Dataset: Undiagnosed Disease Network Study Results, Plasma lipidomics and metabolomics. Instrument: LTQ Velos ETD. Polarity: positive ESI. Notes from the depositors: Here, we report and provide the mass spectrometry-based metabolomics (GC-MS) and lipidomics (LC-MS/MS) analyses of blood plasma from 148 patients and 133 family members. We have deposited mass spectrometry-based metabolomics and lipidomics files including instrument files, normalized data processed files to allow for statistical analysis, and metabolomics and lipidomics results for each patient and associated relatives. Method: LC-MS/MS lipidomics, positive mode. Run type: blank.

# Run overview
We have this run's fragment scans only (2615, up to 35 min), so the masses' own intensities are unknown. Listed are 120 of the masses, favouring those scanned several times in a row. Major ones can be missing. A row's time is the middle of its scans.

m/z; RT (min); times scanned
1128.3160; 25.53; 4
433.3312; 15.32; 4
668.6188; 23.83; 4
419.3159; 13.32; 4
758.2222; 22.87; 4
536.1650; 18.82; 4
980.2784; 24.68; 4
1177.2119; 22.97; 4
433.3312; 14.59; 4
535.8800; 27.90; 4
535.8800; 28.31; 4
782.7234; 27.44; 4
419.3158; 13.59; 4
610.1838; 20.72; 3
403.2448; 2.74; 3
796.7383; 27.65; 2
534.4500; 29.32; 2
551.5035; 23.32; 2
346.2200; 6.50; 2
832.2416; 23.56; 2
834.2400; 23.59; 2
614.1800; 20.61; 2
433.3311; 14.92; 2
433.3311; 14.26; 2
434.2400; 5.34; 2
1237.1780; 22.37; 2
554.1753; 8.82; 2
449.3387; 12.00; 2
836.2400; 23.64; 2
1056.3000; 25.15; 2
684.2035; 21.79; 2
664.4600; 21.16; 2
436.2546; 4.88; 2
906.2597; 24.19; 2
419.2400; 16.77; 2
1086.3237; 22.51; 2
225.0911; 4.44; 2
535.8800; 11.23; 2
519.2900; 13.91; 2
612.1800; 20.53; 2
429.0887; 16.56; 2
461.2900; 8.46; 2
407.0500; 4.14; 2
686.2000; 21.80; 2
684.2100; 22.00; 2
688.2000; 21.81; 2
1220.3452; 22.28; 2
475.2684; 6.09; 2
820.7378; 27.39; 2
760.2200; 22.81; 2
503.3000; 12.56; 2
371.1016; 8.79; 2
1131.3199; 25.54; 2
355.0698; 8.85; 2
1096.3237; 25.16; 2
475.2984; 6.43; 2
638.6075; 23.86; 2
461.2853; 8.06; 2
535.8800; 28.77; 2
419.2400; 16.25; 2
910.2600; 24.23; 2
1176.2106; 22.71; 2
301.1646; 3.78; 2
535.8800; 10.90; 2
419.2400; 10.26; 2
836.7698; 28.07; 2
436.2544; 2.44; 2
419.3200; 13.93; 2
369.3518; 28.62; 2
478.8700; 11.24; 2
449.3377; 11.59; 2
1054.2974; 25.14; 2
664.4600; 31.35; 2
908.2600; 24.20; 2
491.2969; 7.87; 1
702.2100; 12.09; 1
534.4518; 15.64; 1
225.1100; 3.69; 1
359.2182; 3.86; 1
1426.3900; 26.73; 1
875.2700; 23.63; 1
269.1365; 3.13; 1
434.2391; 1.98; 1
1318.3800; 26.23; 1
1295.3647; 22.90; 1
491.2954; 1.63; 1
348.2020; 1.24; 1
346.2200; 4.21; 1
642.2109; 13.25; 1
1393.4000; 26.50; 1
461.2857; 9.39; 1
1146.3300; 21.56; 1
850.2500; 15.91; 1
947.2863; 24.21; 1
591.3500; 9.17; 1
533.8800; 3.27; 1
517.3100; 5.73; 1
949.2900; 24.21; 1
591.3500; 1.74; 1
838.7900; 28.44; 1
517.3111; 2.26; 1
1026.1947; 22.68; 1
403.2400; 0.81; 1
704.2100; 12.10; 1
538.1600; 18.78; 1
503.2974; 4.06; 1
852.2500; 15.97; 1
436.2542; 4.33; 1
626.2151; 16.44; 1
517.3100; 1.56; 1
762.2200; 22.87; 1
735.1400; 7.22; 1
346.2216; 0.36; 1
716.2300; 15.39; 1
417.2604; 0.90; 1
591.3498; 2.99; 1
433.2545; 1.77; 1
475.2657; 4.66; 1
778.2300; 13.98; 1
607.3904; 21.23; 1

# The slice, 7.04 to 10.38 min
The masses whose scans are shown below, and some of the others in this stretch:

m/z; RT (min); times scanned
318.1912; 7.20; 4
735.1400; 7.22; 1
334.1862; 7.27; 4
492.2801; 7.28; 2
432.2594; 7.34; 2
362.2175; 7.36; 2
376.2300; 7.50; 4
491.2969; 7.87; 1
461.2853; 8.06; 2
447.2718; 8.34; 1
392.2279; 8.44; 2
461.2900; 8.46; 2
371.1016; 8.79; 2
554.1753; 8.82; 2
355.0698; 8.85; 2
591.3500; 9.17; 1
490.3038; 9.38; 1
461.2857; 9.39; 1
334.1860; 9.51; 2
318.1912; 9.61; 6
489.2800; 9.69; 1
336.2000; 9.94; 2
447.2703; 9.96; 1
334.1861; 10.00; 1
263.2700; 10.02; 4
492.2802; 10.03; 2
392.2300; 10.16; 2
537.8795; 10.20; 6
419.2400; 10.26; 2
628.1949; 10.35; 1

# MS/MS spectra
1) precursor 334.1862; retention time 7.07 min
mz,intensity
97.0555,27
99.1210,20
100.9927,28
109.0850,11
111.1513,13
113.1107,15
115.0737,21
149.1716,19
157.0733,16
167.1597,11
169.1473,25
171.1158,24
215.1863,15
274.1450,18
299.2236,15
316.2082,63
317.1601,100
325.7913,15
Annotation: The ion is C15H28NO7+. This scan alone may not settle the call.

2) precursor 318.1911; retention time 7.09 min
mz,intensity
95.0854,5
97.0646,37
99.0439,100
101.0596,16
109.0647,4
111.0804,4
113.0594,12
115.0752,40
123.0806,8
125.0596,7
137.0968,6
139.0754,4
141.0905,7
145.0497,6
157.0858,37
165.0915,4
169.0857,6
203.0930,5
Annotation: Likely formula C15H24O6 ([M+NH4]+, ion C15H28NO6+). (p = 0.88).
Ranked candidates for C15H24O6 [M+NH4]+:
  CC=COC1C(C2COC(C)(C)O2)OC2OC(C)(C)OC21: 11%
  none of these: 89%
Annotated peaks:
  m/z 169.0857 C9H13O3+ (loss of C6H15NO3)
  m/z 157.0858 C8H13O3+ (loss of C7H15NO3)
  m/z 145.0497 C6H9O4+ (loss of C9H19NO2)
  m/z 141.0905 C8H13O2+ (loss of C7H15NO4)
  m/z 139.0754 C8H11O2+ (loss of C7H17NO4)
  m/z 137.0968 C9H13O+ (loss of C6H15NO5)
  m/z 125.0596 C7H9O2+ (loss of C8H19NO4)
  m/z 123.0806 C8H11O+ (loss of C7H17NO5)
  m/z 115.0752 C6H11O2+
  m/z 113.0594 C6H9O2+
  m/z 111.0804 C7H11O+
  m/z 101.0596 C5H9O2+
  m/z 99.0439 C5H7O2+
  m/z 97.0646 C6H9O+
  m/z 95.0854 C7H11+

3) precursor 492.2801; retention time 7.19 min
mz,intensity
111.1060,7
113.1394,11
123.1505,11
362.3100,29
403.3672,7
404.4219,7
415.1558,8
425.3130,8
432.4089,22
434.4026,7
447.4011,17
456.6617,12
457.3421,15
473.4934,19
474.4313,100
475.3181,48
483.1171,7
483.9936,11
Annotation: The ion is C23H42NO10+. This scan alone may not settle the call.

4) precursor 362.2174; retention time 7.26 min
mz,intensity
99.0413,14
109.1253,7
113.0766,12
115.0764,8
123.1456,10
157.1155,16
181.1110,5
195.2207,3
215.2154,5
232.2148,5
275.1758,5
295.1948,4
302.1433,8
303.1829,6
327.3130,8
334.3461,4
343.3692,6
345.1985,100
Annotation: The ion is C17H32NO7+. This scan alone may not settle the call.

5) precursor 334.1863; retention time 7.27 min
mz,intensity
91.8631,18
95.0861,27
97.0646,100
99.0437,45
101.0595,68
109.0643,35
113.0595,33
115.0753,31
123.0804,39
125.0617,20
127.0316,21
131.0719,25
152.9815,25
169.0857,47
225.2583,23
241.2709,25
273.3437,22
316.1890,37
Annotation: Likely formula C15H24O7 ([M+NH4]+, ion C15H28NO7+). This scan alone may not settle the call. (p = 0.75).
Annotated peaks:
  m/z 169.0857 C9H13O3+ (loss of C6H15NO4)
  m/z 123.0804 C8H11O+
  m/z 115.0753 C6H11O2+
  m/z 113.0595 C6H9O2+
  m/z 109.0643 C7H9O+
  m/z 101.0595 C5H9O2+
  m/z 99.0437 C5H7O2+
  m/z 97.0646 C6H9O+
  m/z 95.0861 C7H11+

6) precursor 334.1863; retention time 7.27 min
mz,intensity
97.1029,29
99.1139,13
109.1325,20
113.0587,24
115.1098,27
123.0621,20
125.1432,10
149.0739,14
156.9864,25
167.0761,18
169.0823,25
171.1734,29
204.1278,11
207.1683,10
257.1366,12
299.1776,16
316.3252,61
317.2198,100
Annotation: Best ion formula, uncertain: C15H28NO7+. This scan alone may not settle the call.

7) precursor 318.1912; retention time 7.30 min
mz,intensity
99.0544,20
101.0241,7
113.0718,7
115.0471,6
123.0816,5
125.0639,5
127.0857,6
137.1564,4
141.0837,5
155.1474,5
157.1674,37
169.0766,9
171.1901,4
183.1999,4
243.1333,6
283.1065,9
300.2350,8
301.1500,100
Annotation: The ion is C15H28NO6+. This scan alone may not settle the call.

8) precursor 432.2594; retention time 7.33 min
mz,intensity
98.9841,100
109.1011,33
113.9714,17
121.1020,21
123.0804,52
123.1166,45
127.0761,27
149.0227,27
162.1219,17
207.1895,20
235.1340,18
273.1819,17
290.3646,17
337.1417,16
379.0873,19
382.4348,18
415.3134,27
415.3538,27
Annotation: Low-mass fragments fit 123.1166 C9H15+, 123.0804 C8H11O+, 109.1011 C8H13+.

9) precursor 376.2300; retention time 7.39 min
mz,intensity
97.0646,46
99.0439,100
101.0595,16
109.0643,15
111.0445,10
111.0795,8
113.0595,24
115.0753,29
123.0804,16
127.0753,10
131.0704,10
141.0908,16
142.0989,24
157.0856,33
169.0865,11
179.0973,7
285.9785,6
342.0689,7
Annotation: Ranked ion formulas (unconfirmed): C16H35NNaO7+, score 0.70. The first would be C16H35NO7 as [M+Na]+. Assuming C16H35NNaO7+: fragments: 169.0865 C9H13O3+, 157.0856 C8H13O3+, 141.0908 C8H13O2+, 131.0704 C6H11O3+, 127.0753 C7H11O2+, 123.0804 C8H11O+, 115.0753 C6H11O2+, 113.0595 C6H9O2+, 111.0795 C7H11O+, 111.0445 C6H7O2+, 109.0643 C7H9O+, 101.0595 C5H9O2+, 99.0439 C5H7O2+, 97.0646 C6H9O+.

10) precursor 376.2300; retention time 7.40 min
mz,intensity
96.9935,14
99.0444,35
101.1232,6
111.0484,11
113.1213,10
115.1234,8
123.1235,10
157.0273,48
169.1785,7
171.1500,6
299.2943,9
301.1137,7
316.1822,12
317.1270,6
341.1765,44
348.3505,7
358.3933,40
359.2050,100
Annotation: Precursor loses NH3 to 359.2050. Low-mass fragments fit 115.1234 C6H15N2+, 99.0444 C5H7O2+.

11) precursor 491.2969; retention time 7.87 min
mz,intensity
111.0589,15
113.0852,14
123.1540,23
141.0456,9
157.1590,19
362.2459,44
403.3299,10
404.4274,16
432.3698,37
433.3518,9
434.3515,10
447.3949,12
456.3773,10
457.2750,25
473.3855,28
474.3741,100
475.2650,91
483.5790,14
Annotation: Low-mass fragments fit 157.1590 C10H21O+.

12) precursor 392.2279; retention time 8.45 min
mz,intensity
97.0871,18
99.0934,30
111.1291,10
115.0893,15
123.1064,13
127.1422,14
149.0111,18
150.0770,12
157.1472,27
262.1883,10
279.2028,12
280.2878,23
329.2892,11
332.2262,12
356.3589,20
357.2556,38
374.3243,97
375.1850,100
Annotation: No confident match or formula.

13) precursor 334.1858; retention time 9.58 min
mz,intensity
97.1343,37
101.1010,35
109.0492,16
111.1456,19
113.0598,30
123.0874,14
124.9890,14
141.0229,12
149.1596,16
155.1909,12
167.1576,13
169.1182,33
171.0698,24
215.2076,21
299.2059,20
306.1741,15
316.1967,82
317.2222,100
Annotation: Low-mass fragments fit 113.0598 C6H9O2+, 109.0492 C3H9O4+.

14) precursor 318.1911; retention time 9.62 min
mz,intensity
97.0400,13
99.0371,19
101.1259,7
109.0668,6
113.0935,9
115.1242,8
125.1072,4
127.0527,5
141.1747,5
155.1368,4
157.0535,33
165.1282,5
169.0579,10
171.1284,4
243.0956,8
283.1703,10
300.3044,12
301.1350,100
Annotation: The ion is C15H28NO6+. This scan alone may not settle the call. Some main peaks are unassigned, so the spectrum may be mixed.

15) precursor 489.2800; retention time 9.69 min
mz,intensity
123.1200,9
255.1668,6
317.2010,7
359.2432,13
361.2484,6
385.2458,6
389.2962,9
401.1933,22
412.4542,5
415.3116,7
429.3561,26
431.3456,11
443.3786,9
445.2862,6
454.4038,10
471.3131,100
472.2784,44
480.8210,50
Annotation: Best ion formula, uncertain: C26H42NaO7+. This scan alone may not settle the call.

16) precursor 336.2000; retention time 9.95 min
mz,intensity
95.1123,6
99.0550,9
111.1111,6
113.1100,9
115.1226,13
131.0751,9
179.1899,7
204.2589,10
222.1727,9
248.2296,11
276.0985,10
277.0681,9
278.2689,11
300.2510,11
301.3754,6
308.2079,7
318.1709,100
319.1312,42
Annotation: Low-mass fragments fit 115.1226 C6H15N2+, 99.0550 C4H7N2O+.

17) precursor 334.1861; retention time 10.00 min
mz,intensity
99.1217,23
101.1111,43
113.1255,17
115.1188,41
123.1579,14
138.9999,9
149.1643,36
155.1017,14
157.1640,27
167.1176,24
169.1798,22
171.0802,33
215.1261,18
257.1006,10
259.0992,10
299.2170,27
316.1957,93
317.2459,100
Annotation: Low-mass fragments fit 167.1176 C9H15N2O+.

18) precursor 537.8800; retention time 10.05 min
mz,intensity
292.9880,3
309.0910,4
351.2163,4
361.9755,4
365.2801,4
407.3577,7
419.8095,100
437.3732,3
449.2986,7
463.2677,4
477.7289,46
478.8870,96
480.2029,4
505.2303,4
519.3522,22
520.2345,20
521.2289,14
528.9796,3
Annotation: Likely inorganic or metal-containing ion. (p = 0.80)

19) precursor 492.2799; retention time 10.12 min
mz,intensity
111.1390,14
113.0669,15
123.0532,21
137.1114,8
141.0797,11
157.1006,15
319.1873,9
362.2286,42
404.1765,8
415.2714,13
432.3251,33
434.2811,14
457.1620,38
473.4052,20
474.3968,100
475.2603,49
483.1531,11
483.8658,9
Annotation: The ion is C23H42NO10+. This scan alone may not settle the call.

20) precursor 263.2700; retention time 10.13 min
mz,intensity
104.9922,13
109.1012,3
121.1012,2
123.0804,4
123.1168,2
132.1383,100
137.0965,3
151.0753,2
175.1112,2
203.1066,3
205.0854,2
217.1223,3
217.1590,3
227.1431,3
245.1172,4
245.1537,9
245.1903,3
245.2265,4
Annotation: Best ion formula, uncertain: C14H35N2O2+. (p = 0.74).
Annotated peaks:
  m/z 132.1383 C7H18NO+ (loss of C7H17NO)

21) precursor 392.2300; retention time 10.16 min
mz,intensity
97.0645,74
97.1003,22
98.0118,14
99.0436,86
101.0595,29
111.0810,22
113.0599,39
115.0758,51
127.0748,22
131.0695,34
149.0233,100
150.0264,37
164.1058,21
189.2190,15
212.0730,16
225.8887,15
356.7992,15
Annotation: Low-mass fragments fit 115.0758 C6H11O2+, 113.0599 C6H9O2+, 101.0595 C5H9O2+, 99.0436 C5H7O2+, 97.0645 C6H9O+.

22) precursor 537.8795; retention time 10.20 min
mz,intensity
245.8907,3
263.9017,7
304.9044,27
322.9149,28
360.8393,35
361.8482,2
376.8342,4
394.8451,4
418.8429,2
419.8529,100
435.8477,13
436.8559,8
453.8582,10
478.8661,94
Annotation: Likely inorganic or metal-containing ion. (p = 0.80)

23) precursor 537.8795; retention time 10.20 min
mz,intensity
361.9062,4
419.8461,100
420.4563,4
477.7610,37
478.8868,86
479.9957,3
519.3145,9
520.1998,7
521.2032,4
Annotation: Likely inorganic or metal-containing ion. (p = 0.65)

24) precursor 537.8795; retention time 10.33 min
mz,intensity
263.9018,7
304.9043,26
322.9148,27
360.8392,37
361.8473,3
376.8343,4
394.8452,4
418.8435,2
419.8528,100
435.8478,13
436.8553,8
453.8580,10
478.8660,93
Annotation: Likely inorganic or metal-containing ion. (p = 0.80)

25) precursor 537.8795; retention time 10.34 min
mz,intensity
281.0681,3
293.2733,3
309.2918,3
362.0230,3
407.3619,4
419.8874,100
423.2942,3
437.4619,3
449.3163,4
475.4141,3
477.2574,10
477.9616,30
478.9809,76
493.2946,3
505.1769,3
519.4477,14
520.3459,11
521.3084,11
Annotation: Likely inorganic or metal-containing ion. This scan alone may not settle the call. (p = 0.78)

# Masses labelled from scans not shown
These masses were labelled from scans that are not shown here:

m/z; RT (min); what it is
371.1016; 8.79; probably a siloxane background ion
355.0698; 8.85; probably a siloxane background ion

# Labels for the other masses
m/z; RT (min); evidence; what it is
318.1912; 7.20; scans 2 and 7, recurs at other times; probably C15H24O6 [M+NH4]+ (perhaps background, or a peak's tail)
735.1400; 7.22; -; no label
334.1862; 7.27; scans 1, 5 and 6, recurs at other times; probably C15H24O7 [M+NH4]+ (perhaps background, or a peak's tail)
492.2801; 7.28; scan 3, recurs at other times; probably C23H42NO10+ (perhaps background, or a peak's tail)
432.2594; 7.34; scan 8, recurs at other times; no label (perhaps background, or a peak's tail)
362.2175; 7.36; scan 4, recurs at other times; probably C17H32NO7+ (perhaps background, or a peak's tail)
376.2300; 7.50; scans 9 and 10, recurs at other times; no label (perhaps background, or a peak's tail)
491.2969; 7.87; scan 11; no label
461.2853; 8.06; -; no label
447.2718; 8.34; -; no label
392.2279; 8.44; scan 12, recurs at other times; no label (perhaps background, or a peak's tail)
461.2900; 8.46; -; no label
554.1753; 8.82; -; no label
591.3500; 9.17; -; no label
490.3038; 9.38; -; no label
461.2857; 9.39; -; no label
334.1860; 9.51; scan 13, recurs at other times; no label (perhaps background, or a peak's tail)
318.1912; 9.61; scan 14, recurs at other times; probably C15H28NO6+ (the spectrum may be mixed) (perhaps background, or a peak's tail)
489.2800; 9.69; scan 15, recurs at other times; tentatively C26H42NaO7+ (perhaps background, or a peak's tail)
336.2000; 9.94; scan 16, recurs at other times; no label (perhaps background, or a peak's tail)
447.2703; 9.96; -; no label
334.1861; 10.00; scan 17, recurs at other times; no label (perhaps background, or a peak's tail)
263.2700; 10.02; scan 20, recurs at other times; tentatively C14H35N2O2+ (perhaps background, or a peak's tail)
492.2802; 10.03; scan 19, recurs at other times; probably C23H42NO10+ (perhaps background, or a peak's tail)
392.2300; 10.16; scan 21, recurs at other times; no label (perhaps background, or a peak's tail)
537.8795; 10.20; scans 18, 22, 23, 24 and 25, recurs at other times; probably an inorganic or metal-containing ion (perhaps background, or a peak's tail)
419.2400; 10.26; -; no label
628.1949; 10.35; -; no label